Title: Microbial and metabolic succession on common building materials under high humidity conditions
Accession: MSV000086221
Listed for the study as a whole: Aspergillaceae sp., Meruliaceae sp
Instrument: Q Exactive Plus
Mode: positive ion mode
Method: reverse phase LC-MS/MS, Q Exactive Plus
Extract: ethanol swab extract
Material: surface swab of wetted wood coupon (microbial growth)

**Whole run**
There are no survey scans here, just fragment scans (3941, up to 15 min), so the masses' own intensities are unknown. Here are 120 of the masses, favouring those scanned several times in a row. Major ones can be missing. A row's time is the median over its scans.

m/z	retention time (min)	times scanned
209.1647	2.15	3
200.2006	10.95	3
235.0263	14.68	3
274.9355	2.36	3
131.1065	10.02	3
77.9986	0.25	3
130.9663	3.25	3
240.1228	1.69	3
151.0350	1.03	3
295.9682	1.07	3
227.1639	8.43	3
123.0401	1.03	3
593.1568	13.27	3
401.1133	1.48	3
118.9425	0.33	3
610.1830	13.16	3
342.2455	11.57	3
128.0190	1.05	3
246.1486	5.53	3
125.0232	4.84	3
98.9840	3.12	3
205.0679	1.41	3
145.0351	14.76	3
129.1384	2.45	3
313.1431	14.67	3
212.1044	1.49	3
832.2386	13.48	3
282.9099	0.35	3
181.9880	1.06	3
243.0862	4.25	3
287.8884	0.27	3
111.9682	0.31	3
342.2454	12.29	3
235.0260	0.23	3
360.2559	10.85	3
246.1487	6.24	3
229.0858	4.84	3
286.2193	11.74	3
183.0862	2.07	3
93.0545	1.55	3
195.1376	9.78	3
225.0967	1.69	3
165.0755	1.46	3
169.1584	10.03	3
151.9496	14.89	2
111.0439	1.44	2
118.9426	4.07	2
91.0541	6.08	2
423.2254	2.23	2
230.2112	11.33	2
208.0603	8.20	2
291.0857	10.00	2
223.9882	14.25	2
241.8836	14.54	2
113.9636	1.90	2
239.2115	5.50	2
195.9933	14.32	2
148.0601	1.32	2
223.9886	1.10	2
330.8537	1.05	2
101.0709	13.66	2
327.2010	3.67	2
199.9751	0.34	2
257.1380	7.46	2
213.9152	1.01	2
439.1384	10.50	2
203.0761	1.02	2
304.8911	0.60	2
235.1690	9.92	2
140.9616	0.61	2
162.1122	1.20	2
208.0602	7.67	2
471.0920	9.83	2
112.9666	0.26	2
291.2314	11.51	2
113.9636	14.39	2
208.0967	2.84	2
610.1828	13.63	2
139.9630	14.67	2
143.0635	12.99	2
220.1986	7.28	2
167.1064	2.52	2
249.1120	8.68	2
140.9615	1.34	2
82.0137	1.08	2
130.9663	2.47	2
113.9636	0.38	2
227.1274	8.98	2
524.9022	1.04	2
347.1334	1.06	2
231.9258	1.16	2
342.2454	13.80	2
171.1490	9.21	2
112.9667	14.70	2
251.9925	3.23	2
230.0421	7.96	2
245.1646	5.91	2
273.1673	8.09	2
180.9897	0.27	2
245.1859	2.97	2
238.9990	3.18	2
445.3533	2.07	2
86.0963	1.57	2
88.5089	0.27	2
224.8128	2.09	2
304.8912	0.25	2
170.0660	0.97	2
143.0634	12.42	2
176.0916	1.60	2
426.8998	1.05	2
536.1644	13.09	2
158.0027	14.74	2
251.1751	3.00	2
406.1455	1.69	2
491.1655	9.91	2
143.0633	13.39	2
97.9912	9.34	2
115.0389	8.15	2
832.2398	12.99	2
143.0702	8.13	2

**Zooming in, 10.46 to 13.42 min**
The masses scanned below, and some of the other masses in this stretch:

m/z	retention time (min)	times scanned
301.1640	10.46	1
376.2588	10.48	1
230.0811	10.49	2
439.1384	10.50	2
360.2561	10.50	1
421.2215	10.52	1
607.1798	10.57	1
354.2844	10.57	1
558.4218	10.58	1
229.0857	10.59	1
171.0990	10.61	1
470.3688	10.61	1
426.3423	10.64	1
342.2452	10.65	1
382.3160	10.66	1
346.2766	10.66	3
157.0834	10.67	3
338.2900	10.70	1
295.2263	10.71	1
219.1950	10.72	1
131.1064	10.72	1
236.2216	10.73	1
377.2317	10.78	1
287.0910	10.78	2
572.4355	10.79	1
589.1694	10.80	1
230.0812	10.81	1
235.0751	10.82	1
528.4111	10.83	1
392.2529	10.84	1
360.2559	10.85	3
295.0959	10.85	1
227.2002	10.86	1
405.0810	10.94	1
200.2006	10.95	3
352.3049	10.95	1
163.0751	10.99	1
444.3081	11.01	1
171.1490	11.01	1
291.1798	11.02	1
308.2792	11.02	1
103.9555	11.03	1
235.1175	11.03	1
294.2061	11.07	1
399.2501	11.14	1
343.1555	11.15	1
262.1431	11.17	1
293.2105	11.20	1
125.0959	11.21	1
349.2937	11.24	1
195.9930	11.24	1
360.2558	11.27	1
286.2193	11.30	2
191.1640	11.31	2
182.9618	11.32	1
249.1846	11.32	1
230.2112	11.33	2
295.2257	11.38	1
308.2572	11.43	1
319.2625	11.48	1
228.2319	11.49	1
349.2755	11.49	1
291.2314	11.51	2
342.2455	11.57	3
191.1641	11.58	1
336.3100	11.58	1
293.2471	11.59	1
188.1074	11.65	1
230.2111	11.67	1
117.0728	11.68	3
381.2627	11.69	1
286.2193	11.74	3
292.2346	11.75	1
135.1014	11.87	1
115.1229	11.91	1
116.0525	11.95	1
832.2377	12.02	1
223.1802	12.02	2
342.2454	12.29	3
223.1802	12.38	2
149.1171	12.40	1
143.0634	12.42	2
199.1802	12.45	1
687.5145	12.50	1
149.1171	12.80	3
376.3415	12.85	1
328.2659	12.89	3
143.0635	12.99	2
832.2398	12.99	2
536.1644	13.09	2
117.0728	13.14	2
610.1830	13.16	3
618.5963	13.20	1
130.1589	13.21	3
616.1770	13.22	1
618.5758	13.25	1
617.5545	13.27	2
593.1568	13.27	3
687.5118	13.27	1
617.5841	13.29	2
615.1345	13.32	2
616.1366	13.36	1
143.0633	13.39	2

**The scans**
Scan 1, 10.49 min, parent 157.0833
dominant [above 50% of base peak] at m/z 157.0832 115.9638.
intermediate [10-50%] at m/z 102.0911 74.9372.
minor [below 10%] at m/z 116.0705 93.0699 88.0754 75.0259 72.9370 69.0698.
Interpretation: Low-mass fragments fit 116.0705 C5H10NO2+, 88.0754 C4H10NO+. No confident formula. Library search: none.

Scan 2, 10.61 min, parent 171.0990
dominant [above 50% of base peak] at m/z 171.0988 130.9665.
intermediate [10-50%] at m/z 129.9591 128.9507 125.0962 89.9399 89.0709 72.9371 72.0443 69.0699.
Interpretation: No confident formula. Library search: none.

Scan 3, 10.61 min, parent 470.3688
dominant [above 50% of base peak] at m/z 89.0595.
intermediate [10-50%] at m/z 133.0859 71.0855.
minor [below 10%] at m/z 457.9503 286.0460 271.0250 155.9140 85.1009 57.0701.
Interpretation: [M+NH4]+ of C23H48O8; a weak lead is CCCCCCCCCOCCOCCOCCOCCOCCOCCOCCO or something close to it. Likely class: Organooxygen compounds.
Fragment ions:
  57.0701 C4H9+
  71.0855 C5H11+
  85.1009 C6H13+
  89.0595 C4H9O2+
  133.0859 C6H13O3+
Ranked candidates for C23H48O8 [M+NH4]+:
  CCCCCCCCCOCCOCCOCCOCCOCCOCCOCCO, p=41%
  CCC(C)CCCCCOCCOCCOCCOCCOCCOCCOCCO (in silico), p=3%
  CC(C)CCCCCCOCCOCCOCCOCCOCCOCCOCCO (in silico), p=3%
  not listed, p=53%

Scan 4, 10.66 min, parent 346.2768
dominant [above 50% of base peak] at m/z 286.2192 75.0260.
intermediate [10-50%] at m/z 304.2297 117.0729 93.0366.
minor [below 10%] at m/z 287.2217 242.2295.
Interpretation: Level 4: C19H39NO2S | [M+H]+.
Fragment ions:
  75.0260 C3H7S+
  93.0366 C3H9OS+
  117.0729 C6H13S+
  286.2192 C16H32NOS+ loss of C3H8O
  304.2297 C16H34NO2S+ loss of C3H6

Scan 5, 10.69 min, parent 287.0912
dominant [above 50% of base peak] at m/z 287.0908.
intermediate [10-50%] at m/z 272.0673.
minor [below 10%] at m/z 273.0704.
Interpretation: C16H15O5+; most likely C16H14O5 as [M+H]+. No structure assigned.
Fragment ions:
  272.0673 C15H12O5+•
  287.0908 C16H15O5+ precursor

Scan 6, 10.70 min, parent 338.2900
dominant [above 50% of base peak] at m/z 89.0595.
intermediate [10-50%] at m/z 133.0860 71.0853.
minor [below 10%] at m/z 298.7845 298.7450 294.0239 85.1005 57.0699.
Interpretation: C17H40NO5+; most likely C17H36O5 as [M+NH4]+. No structure assigned. Likely class: Organooxygen compounds.
Fragment ions:
  57.0699 C4H9+
  71.0853 C5H11+
  85.1005 C6H13+
Ranked candidates for C17H36O5 [M+NH4]+:
  2-[2-[2-(2-nonoxyethoxy)ethoxy]ethoxy]ethanol, CCCCCCCCCOCCOCCOCCOCCO, p=48%
  not listed, p=52%

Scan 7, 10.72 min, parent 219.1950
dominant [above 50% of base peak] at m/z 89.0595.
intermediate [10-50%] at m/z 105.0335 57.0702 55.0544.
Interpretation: C12H27O3+; most likely C12H26O3 as [M+H]+. No structure assigned.
Fragment ions:
  55.0544 C4H7+
  57.0702 C4H9+
Ranked candidates for C12H26O3 [M+H]+:
  1-[2-(2-butoxyethoxy)ethoxy]butane, CCCCOCCOCCOCCCC, p=28%
  2-(2-octoxyethoxy)ethanol, CCCCCCCCOCCOCCO, p=16%
  1-[2-(2-butan-2-yloxyethoxy)ethoxy]butane, CCCCOCCOCCOC(C)CC, p=3%
  not listed, p=53%

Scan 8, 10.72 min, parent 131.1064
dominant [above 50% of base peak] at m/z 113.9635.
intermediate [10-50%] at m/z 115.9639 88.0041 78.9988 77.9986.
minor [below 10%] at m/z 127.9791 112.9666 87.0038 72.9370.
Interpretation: Tentative composition C7H15O2+. This ion alone may not settle the call. Much of the strong signal is not assigned to this ion.

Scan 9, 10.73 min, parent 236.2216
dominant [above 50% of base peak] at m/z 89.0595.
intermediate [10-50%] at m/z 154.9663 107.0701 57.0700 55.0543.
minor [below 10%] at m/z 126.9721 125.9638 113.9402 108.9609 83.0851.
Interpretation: Comes out with scan 7, and together they fit one molecule, C12H26O3, as [M+H]+ there and [M+NH4]+ here. Tentatively 1-[2-(2-butoxyethoxy)ethoxy]butane, CCCCOCCOCCOCCCC (C12H26O3, [M+NH4]+). Likely class: Organooxygen compounds.
Fragment ions:
  55.0543 C4H7+
  57.0700 C4H9+
  83.0851 C6H11+
  107.0701 C4H11O3+
Ranked candidates for C12H26O3 [M+NH4]+:
  1-[2-(2-butoxyethoxy)ethoxy]butane, CCCCOCCOCCOCCCC, p=53%
  not listed, p=47%

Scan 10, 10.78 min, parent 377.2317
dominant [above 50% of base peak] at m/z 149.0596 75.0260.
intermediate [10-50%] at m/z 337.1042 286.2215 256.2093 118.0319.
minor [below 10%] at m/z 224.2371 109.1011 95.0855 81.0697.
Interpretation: Low-mass fragments fit 109.1011 C8H13+, 95.0855 C7H11+, 81.0697 C6H9+. No confident formula. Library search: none.

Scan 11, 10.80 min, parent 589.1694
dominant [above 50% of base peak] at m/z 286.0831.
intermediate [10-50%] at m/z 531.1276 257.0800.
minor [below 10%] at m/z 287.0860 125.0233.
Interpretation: C32H29O11+; most likely C32H28O11 as [M+H]+. No structure assigned. Likely class: Naphthopyrans.
Fragment ions:
  125.0233 C6H5O3+
  257.0800 C15H13O4+
  286.0831 C16H14O5+•
  531.1276 C29H23O10+ loss of C3H6O
Ranked candidates for C32H28O11 [M+H]+:
  Aurasperone E, COc1cc(OC)c2c(O)c3c(=O)cc(C)oc3c(-c3c(OC)cc4cc5c(c(O)c4c3OC)C(=O)CC(C)(O)O5)c2c1, p=9%
  Rubasperone F, COc1cc(OC)c2c(O)c3c(=O)cc(C)oc3c(-c3c(OC)cc(OC)c4c(O)c5c(cc34)OC(C)(O)CC5=O)c2c1, p=4%
  2-hydroxydihydronigerone, COc1cc(OC)c2c(O)c3c(c(-c4c5cc(OC)cc(OC)c5c(O)c5c(=O)cc(C)oc45)c2c1)OC(C)(O)CC3=O, p=4%
  COc1cc(OC)c2c(O)c3c(=O)cc(C)oc3c(-c3c(OC)cc4cc(O)c5c(c4c3OC)OC(C)(O)CC5=O)c2c1, p=3%
  not listed, p=80%

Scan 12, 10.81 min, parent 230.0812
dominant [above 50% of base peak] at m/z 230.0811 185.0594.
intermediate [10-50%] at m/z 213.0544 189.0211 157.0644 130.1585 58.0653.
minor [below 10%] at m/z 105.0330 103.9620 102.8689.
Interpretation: Ion formula C13H12NO3+; adduct and structure open.
Fragment ions:
  105.0330 C7H5O+
  157.0644 C11H9O+ loss of C2H3NO2
  185.0594 C12H9O2+ loss of CH3NO
  213.0544 C13H9O3+ loss of NH3
  230.0811 C13H12NO3+ precursor

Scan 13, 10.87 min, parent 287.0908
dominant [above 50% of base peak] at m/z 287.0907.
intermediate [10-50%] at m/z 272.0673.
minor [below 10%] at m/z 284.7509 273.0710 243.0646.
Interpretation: C16H15O5+; most likely C16H14O5 as [M+H]+. No structure assigned.
Fragment ions:
  243.0646 C14H11O4+ loss of C2H4O
  272.0673 C15H12O5+•
  287.0907 C16H15O5+ precursor
Ranked candidates for C16H14O5 [M+H]+:
  Heminigerone, COc1cc(OC)c2c(O)c3c(=O)cc(C)oc3cc2c1, p=10%
  Flavasperone, COc1cc(OC)c2c(c1)cc(O)c1c(=O)cc(C)oc12, p=5%
  not listed, p=85%

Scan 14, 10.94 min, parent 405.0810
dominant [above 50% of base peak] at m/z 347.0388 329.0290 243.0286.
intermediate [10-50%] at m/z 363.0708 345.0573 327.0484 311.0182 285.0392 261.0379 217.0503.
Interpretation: C19H17O10+; most likely C19H16O10 as [M+H]+. No structure assigned.
Fragment ions:
  243.0286 C13H7O5+
  261.0379 C13H9O6+
  285.0392 C15H9O6+
  327.0484 C17H11O7+ loss of C2H6O3
  329.0290 C16H9O8+ loss of C3H8O2
  347.0388 C16H11O9+ loss of C3H6O
  363.0708 C17H15O9+ loss of C2H2O

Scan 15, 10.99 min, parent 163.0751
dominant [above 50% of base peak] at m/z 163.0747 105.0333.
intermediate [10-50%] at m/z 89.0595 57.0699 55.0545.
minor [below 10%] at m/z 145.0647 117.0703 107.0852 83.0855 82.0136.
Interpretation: Ion formula C10H11O2+; adduct and structure open.
Fragment ions:
  55.0545 C4H7+
  105.0333 C7H5O+ loss of C3H6O
  107.0852 C8H11+ loss of C2O2
  117.0703 C9H9+ loss of CH2O2
  145.0647 C10H9O+ loss of H2O
  163.0747 C10H11O2+ precursor

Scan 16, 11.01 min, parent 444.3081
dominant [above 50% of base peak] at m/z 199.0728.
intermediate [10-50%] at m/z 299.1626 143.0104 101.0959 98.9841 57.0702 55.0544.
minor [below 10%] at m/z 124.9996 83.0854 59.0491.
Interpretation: C20H47NO7P+; most likely C20H43O7P as [M+NH4]+. No structure assigned.
Fragment ions:
  55.0544 C4H7+
  57.0702 C4H9+
  59.0491 C3H7O+
  83.0854 C6H11+
  98.9841 H4O4P+
  101.0959 C6H13O+
  124.9996 C2H6O4P+
  143.0104 C2H8O5P+
  199.0728 C6H16O5P+
  299.1626 C12H28O6P+

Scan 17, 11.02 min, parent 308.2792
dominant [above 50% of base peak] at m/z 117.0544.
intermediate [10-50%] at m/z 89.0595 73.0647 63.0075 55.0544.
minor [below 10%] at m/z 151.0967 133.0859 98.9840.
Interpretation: C16H38NO4+; most likely C16H34O4 as [M+NH4]+. No structure assigned. A better scan would help confirm this.
Fragment ions:
  55.0544 C4H7+
  63.0075 CH3O3+
  73.0647 C4H9O+
  117.0544 C5H9O3+
  151.0967 C6H15O4+
Ranked candidates for C16H34O4 [M+NH4]+:
  2-[2-(2-decoxyethoxy)ethoxy]ethanol, CCCCCCCCCCOCCOCCOCCO, p=13%
  2-[2-[2-(8-methylnonoxy)ethoxy]ethoxy]ethanol, CC(C)CCCCCCCOCCOCCOCCO, p=6%
  2-[2-[2-(2-methylnonoxy)ethoxy]ethoxy]ethanol, CCCCCCCC(C)COCCOCCOCCO, p=3%
  not listed, p=78%

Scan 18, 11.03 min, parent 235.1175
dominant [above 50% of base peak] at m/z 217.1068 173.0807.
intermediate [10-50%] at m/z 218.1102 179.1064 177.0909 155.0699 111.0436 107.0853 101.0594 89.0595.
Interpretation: C10H19O6+; most likely C10H18O6 as [M+H]+. No structure assigned.
Fragment ions:
  89.0595 C4H9O2+
  101.0594 C5H9O2+
  107.0853 C8H11+
  111.0436 C6H7O2+
  155.0699 C8H11O3+
  173.0807 C8H13O4+ loss of C2H6O2
  217.1068 C10H17O5+ loss of H2O
Ranked candidates for C10H18O6 [M+H]+:
  bis(2-hydroxyethyl) hexanedioate, O=C(CCCCC(=O)OCCO)OCCO, p=31%
  bis(2-hydroxyethyl) 2,3-dimethylbutanedioate, CC(C(=O)OCCO)C(C)C(=O)OCCO, p=3%
  not listed, p=66%

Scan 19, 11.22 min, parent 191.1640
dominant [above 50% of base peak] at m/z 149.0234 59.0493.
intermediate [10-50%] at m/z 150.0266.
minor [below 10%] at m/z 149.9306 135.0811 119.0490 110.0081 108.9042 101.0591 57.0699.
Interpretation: C10H23O3+; most likely C10H22O3 as [M+H]+. No structure assigned. Likely class: Organooxygen compounds.
Fragment ions:
  57.0699 C4H9+
  59.0493 C3H7O+
  101.0591 C5H9O2+
Ranked candidates for C10H22O3 [M+H]+:
  1-(1-butoxypropan-2-yloxy)propan-2-ol, CCCCOCC(C)OCC(C)O, p=17%
  3-(3-butoxypropoxy)propan-1-ol, CCCCOCCCOCCCO (in silico), p=3%
  not listed, p=80%

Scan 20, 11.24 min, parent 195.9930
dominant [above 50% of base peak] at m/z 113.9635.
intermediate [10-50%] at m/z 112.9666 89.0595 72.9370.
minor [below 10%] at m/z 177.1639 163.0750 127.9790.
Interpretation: Reads as inorganic or metal-containing ion. A better scan would help confirm this.

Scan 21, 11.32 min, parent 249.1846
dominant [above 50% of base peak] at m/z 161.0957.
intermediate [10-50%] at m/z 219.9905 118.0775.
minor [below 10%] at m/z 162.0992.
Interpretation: Ion formula C16H25O2+; adduct and structure open. May be an in-source fragment.
Fragment ions:
  118.0775 C9H10+•
  161.0957 C11H13O+ loss of C5H12O

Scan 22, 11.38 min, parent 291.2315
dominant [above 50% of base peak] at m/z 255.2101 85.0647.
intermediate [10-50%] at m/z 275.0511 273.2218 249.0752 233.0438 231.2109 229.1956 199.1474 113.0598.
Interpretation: Ion formula C19H31O2+; adduct and structure open.
Fragment ions:
  85.0647 C5H9O+
  113.0598 C6H9O2+
  229.1956 C17H25+ loss of C2H6O2
  231.2109 C17H27+ loss of C2H4O2
  255.2101 C19H27+ loss of 2 H2O
  273.2218 C19H29O+ loss of H2O

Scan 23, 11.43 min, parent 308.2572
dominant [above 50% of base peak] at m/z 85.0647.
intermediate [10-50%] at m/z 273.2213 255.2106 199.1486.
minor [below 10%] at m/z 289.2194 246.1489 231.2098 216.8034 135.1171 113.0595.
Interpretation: C19H34NO2+; most likely C19H30O2 as [M+NH4]+. No structure assigned.
Fragment ions:
  85.0647 C5H9O+
  113.0595 C6H9O2+
  135.1171 C10H15+
  231.2098 C17H27+ loss of C2H7NO2
  255.2106 C19H27+ loss of 2 H2O + NH3
  273.2213 C19H29O+ loss of H2O + NH3
Ranked candidates for C19H30O2 [M+NH4]+:
  Androsterone, CC12CCC3C(CCC4CC(O)CCC43C)C1CCC2=O, p=11%
  3-Hydroxyandrostan-16-one, CC12CCC3C(CCC4CC(O)CCC43C)C1CC(=O)C2, p=11%
  not listed, p=78%

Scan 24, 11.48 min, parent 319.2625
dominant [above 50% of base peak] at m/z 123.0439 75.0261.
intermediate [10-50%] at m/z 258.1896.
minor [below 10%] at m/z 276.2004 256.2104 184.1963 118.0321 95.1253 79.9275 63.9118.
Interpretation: Tentative composition C21H35O2+.
Fragment ions:
  123.0439 C7H7O2+
Ranked candidates for C21H34O2 [M+H]+:
  tetradecyl benzoate, CCCCCCCCCCCCCCOC(=O)c1ccccc1, p=36%
  not listed, p=64%

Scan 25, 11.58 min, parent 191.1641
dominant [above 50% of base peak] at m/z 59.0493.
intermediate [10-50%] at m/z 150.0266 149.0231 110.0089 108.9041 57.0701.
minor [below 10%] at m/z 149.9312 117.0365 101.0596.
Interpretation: C10H23O3+; most likely C10H22O3 as [M+H]+. No structure assigned. Likely class: Organooxygen compounds.
Fragment ions:
  57.0701 C4H9+
  59.0493 C3H7O+
  101.0596 C5H9O2+
Ranked candidates for C10H22O3 [M+H]+:
  1-(1-butoxypropan-2-yloxy)propan-2-ol, CCCCOCC(C)OCC(C)O, p=17%
  3-(3-butoxypropoxy)propan-1-ol, CCCCOCCCOCCCO (in silico), p=3%
  not listed, p=80%

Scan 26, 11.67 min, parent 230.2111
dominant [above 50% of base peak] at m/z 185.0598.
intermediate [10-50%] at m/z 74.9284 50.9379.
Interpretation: Tentative composition C13H28NO2+.

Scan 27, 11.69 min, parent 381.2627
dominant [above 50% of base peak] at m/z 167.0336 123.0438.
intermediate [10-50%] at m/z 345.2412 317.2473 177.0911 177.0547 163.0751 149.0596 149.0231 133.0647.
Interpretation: [M+H]+ of C22H36O5; a weak lead is Phanerosporic acid, CC(O)CCCCCCCCCCCCCc1cc(O)cc(O)c1C(=O)O or something close to it.
Fragment ions:
  123.0438 C7H7O2+
  133.0647 C9H9O+
  149.0231 C8H5O3+
  149.0596 C9H9O2+
  163.0751 C10H11O2+
  167.0336 C8H7O4+
  177.0547 C10H9O3+
  177.0911 C11H13O2+
  317.2473 C21H33O2+ loss of CH2O2 + H2O
  345.2412 C22H33O3+ loss of 2 H2O
Ranked candidates for C22H36O5 [M+H]+:
  Phanerosporic acid, CC(O)CCCCCCCCCCCCCc1cc(O)cc(O)c1C(=O)O, p=32%
  not listed, p=68%

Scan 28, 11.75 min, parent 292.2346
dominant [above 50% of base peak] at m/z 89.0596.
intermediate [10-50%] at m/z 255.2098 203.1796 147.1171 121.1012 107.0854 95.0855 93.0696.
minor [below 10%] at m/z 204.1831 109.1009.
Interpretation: Low-mass fragments fit 109.1009 C8H13+, 95.0855 C7H11+, 89.0596 C4H9O2+. Commonly read as 89.0596 (polyethylene glycol unit), though other structures fit. No confident formula. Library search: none.

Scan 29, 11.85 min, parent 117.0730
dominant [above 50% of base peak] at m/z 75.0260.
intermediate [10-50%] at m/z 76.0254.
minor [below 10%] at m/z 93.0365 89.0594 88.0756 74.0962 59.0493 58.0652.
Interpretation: Ion formula C6H13S+; adduct and structure open. This ion alone may not settle the call.
Fragment ions:
  75.0260 C3H7S+ loss of C3H6

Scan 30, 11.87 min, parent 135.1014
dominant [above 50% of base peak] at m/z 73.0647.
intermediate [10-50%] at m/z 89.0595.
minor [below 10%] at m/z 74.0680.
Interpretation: Ion formula C6H15O3+; adduct and structure open. Likely class: Organooxygen compounds.
Fragment ions:
  73.0647 C4H9O+ loss of C2H6O2
  89.0595 C4H9O2+ loss of C2H6O

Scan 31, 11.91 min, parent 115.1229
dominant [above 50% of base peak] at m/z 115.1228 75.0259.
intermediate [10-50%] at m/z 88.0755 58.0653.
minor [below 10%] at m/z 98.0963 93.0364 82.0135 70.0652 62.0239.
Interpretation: Ion formula C6H15N2+; adduct and structure open.

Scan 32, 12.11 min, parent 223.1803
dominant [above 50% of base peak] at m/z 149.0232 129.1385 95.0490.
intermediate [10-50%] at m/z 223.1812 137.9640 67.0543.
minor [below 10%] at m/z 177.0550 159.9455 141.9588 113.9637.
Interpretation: C13H23N2O+; most likely C13H22N2O as [M+H]+. No structure assigned.
Fragment ions:
  67.0543 C5H7+
  95.0490 C6H7O+
  129.1385 C7H17N2+ loss of C6H6O
  223.1812 C13H23N2O+ precursor
Ranked candidates for C13H22N2O [M+H]+:
  Nigragillin, CC=CC=CC(=O)N1CC(C)N(C)CC1C, p=28%
  1-(2,4,6-trimethylpiperazin-1-yl)hexa-2,4-dien-1-one, CC=CC=CC(=O)N1C(C)CN(C)CC1C, p=10%
  not listed, p=62%

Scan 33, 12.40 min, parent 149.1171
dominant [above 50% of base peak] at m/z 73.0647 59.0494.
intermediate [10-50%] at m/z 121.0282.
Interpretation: C7H17O3+; most likely C7H16O3 as [M+H]+. No structure assigned. Likely class: Organooxygen compounds.
Fragment ions:
  59.0494 C3H7O+ loss of C4H10O2
  73.0647 C4H9O+ loss of C3H8O2
Ranked candidates for C7H16O3 [M+H]+:
  1-(1-methoxypropan-2-yloxy)propan-2-ol, COCC(C)OCC(C)O, p=21%
  2-(2-methoxypropoxy)propan-1-ol, COC(C)COC(C)CO, p=3%
  not listed, p=76%

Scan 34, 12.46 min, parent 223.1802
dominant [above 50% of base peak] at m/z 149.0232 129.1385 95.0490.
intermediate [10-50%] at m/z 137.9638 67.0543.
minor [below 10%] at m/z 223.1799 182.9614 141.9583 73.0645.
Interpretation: C13H23N2O+; most likely C13H22N2O as [M+H]+. No structure assigned.
Fragment ions:
  67.0543 C5H7+
  73.0645 C4H9O+
  95.0490 C6H7O+
  129.1385 C7H17N2+ loss of C6H6O
  223.1799 C13H23N2O+ precursor
Ranked candidates for C13H22N2O [M+H]+:
  Nigragillin, CC=CC=CC(=O)N1CC(C)N(C)CC1C, p=28%
  1-(2,4,6-trimethylpiperazin-1-yl)hexa-2,4-dien-1-one, CC=CC=CC(=O)N1C(C)CN(C)CC1C, p=10%
  not listed, p=62%

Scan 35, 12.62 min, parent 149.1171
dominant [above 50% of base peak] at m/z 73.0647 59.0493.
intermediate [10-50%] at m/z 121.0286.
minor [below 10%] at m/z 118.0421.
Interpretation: C7H17O3+; most likely C7H16O3 as [M+H]+. No structure assigned. Likely class: Organooxygen compounds.
Fragment ions:
  59.0493 C3H7O+ loss of C4H10O2
  73.0647 C4H9O+ loss of C3H8O2
Ranked candidates for C7H16O3 [M+H]+:
  1-(1-methoxypropan-2-yloxy)propan-2-ol, COCC(C)OCC(C)O, p=21%
  2-(2-methoxypropoxy)propan-1-ol, COC(C)COC(C)CO, p=3%
  not listed, p=76%

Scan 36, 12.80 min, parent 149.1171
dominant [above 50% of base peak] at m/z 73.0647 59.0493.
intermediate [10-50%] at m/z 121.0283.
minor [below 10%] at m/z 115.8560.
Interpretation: C7H17O3+; most likely C7H16O3 as [M+H]+. No structure assigned. Likely class: Organooxygen compounds.
Fragment ions:
  59.0493 C3H7O+ loss of C4H10O2
  73.0647 C4H9O+ loss of C3H8O2
Ranked candidates for C7H16O3 [M+H]+:
  1-(1-methoxypropan-2-yloxy)propan-2-ol, COCC(C)OCC(C)O, p=21%
  2-(2-methoxypropoxy)propan-1-ol, COC(C)COC(C)CO, p=3%
  not listed, p=76%

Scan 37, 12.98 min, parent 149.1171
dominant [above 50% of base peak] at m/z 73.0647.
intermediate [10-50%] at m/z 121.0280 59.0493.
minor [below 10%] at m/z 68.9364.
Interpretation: C7H17O3+; most likely C7H16O3 as [M+H]+. No structure assigned. Likely class: Organooxygen compounds.
Fragment ions:
  59.0493 C3H7O+ loss of C4H10O2
  73.0647 C4H9O+ loss of C3H8O2
Ranked candidates for C7H16O3 [M+H]+:
  1-(1-methoxypropan-2-yloxy)propan-2-ol, COCC(C)OCC(C)O, p=21%
  2-(2-methoxypropoxy)propan-1-ol, COC(C)COC(C)CO, p=3%
  not listed, p=76%

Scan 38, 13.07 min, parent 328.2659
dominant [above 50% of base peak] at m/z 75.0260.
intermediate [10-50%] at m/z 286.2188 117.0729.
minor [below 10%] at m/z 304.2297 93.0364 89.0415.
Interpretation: Formula C19H37NOS ([M+H]+), rings plus double bonds: 2. No structure assigned.
Fragment ions:
  75.0260 C3H7S+
  89.0415 C4H9S+
  93.0364 C3H9OS+
  117.0729 C6H13S+
  286.2188 C16H32NOS+ loss of C3H6

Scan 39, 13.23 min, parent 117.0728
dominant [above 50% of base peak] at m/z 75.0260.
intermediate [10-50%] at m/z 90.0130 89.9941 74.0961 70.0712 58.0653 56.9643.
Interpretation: Losses from the precursor: C3H6 to 75.0260. No confident formula. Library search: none.

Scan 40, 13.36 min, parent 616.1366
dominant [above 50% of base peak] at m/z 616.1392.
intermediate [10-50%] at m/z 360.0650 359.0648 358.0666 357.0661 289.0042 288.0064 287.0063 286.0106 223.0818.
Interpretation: No confident formula. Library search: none.

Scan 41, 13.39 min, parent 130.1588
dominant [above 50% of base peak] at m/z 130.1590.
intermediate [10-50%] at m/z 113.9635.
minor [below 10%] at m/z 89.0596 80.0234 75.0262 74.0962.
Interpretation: Ion formula C8H20N+; adduct and structure open.

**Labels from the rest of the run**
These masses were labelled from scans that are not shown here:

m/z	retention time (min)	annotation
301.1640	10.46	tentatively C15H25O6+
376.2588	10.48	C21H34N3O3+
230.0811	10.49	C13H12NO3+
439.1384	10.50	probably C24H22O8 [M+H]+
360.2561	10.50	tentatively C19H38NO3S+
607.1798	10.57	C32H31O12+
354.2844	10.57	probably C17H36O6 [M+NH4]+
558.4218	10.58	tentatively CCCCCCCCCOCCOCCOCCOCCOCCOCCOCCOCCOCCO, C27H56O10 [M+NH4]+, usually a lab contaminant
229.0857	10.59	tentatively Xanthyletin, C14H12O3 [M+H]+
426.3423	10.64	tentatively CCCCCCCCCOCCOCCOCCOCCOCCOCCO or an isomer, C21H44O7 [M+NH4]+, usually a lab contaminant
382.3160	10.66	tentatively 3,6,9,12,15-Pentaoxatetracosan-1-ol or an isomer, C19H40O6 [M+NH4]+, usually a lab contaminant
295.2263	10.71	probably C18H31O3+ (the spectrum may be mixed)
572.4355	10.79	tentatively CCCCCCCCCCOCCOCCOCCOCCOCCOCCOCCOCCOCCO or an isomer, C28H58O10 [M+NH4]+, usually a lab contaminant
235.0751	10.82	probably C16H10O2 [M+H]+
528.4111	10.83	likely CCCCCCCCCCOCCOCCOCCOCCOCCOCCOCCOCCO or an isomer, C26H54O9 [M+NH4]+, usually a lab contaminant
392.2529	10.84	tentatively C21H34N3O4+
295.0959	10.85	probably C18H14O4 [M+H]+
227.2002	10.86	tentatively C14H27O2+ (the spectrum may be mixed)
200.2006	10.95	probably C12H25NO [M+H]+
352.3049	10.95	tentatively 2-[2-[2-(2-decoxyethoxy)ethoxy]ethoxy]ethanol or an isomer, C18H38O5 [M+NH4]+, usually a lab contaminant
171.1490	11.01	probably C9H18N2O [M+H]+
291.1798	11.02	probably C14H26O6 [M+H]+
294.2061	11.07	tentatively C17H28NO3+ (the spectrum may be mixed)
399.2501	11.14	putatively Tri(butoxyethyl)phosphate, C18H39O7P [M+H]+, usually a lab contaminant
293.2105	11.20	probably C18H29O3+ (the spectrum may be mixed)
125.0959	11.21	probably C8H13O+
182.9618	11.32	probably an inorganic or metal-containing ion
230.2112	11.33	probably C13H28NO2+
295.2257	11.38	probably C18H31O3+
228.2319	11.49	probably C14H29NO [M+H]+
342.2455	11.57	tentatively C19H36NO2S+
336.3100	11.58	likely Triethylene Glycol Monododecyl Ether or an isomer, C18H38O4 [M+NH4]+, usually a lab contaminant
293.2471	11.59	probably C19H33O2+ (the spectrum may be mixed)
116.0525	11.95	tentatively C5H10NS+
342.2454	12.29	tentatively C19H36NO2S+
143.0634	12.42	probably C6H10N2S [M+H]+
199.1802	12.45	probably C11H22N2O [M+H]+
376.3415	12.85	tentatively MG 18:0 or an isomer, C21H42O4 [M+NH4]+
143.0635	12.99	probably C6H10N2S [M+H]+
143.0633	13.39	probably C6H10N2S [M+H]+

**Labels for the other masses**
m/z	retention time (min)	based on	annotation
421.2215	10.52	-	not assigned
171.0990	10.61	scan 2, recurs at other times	not assigned (perhaps background, or a peak's tail)
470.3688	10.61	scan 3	tentatively CCCCCCCCCOCCOCCOCCOCCOCCOCCOCCO or an isomer, C23H48O8 [M+NH4]+, usually a lab contaminant
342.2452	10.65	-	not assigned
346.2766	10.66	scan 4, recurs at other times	probably C19H39NO2S [M+H]+ (perhaps background, or a peak's tail)
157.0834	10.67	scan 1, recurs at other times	not assigned (perhaps background, or a peak's tail)
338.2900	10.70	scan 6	probably C17H36O5 [M+NH4]+
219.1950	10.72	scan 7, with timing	probably [M+H]+ of the molecule that gives 236.2216 (tentatively 1-[2-(2-butoxyethoxy)ethoxy]butane), usually a lab contaminant
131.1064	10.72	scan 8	tentatively C7H15O2+ (the spectrum may be mixed)
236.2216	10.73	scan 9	tentatively 1-[2-(2-butoxyethoxy)ethoxy]butane, C12H26O3 [M+NH4]+, usually a lab contaminant
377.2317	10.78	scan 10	not assigned
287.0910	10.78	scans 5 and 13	probably C16H14O5 [M+H]+
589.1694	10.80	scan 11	probably C32H28O11 [M+H]+
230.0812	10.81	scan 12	C13H12NO3+
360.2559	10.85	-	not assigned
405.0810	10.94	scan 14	probably C19H16O10 [M+H]+
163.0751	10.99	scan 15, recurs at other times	C10H11O2+ (perhaps background, or a peak's tail)
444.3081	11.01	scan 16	probably C20H43O7P [M+NH4]+
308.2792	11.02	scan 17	probably C16H34O4 [M+NH4]+
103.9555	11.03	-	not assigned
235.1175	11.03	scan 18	probably C10H18O6 [M+H]+
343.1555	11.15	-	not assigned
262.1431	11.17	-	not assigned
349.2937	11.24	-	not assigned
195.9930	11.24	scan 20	probably an inorganic or metal-containing ion
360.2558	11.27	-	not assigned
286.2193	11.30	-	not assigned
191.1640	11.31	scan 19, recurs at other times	probably C10H22O3 [M+H]+ (perhaps background, or a peak's tail)
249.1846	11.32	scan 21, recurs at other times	C16H25O2+ (perhaps background, or a peak's tail)
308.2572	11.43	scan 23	probably C19H30O2 [M+NH4]+
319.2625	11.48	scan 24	tentatively C21H35O2+
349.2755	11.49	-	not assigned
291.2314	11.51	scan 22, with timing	probably [M+H]+ of the molecule that gives 308.2572 (C19H30O2)
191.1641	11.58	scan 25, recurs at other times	probably C10H22O3 [M+H]+ (perhaps background, or a peak's tail)
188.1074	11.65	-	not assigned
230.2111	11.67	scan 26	tentatively C13H28NO2+
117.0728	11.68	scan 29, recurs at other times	probably C6H13S+ (perhaps background, or a peak's tail)
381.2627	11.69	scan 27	tentatively Phanerosporic acid or an isomer, C22H36O5 [M+H]+
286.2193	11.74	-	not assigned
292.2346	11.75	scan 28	not assigned
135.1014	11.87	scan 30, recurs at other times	C6H15O3+ (perhaps background, or a peak's tail)
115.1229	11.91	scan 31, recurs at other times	probably C6H15N2+ (perhaps background, or a peak's tail)
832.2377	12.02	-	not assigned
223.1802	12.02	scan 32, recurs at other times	probably C13H22N2O [M+H]+ (perhaps background, or a peak's tail)
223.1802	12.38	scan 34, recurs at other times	probably C13H22N2O [M+H]+ (perhaps background, or a peak's tail)
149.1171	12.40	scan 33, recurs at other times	probably C7H16O3 [M+H]+ (perhaps background, or a peak's tail)
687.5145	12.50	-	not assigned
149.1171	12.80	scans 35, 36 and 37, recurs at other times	probably C7H16O3 [M+H]+ (perhaps background, or a peak's tail)
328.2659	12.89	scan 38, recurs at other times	probably C19H37NOS [M+H]+ (perhaps background, or a peak's tail)
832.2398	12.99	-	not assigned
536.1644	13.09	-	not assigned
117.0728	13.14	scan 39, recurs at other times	not assigned (perhaps background, or a peak's tail)
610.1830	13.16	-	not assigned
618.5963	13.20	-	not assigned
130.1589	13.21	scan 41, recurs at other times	probably C8H20N+ (perhaps background, or a peak's tail)
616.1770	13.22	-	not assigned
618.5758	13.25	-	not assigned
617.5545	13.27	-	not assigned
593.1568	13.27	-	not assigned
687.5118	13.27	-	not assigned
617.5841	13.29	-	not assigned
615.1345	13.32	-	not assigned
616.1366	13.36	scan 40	not assigned

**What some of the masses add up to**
- At 10.73 min, 2 masses probably come from one molecule, tentatively 1-[2-(2-butoxyethoxy)ethoxy]butane (C12H26O3), usually a lab contaminant: 236.2216 [M+NH4]+ and 219.1950 [M+H]+.
- At 11.43 min, 2 masses probably come from one molecule, C19H30O2: 308.2572 [M+NH4]+ and 291.2314 [M+H]+.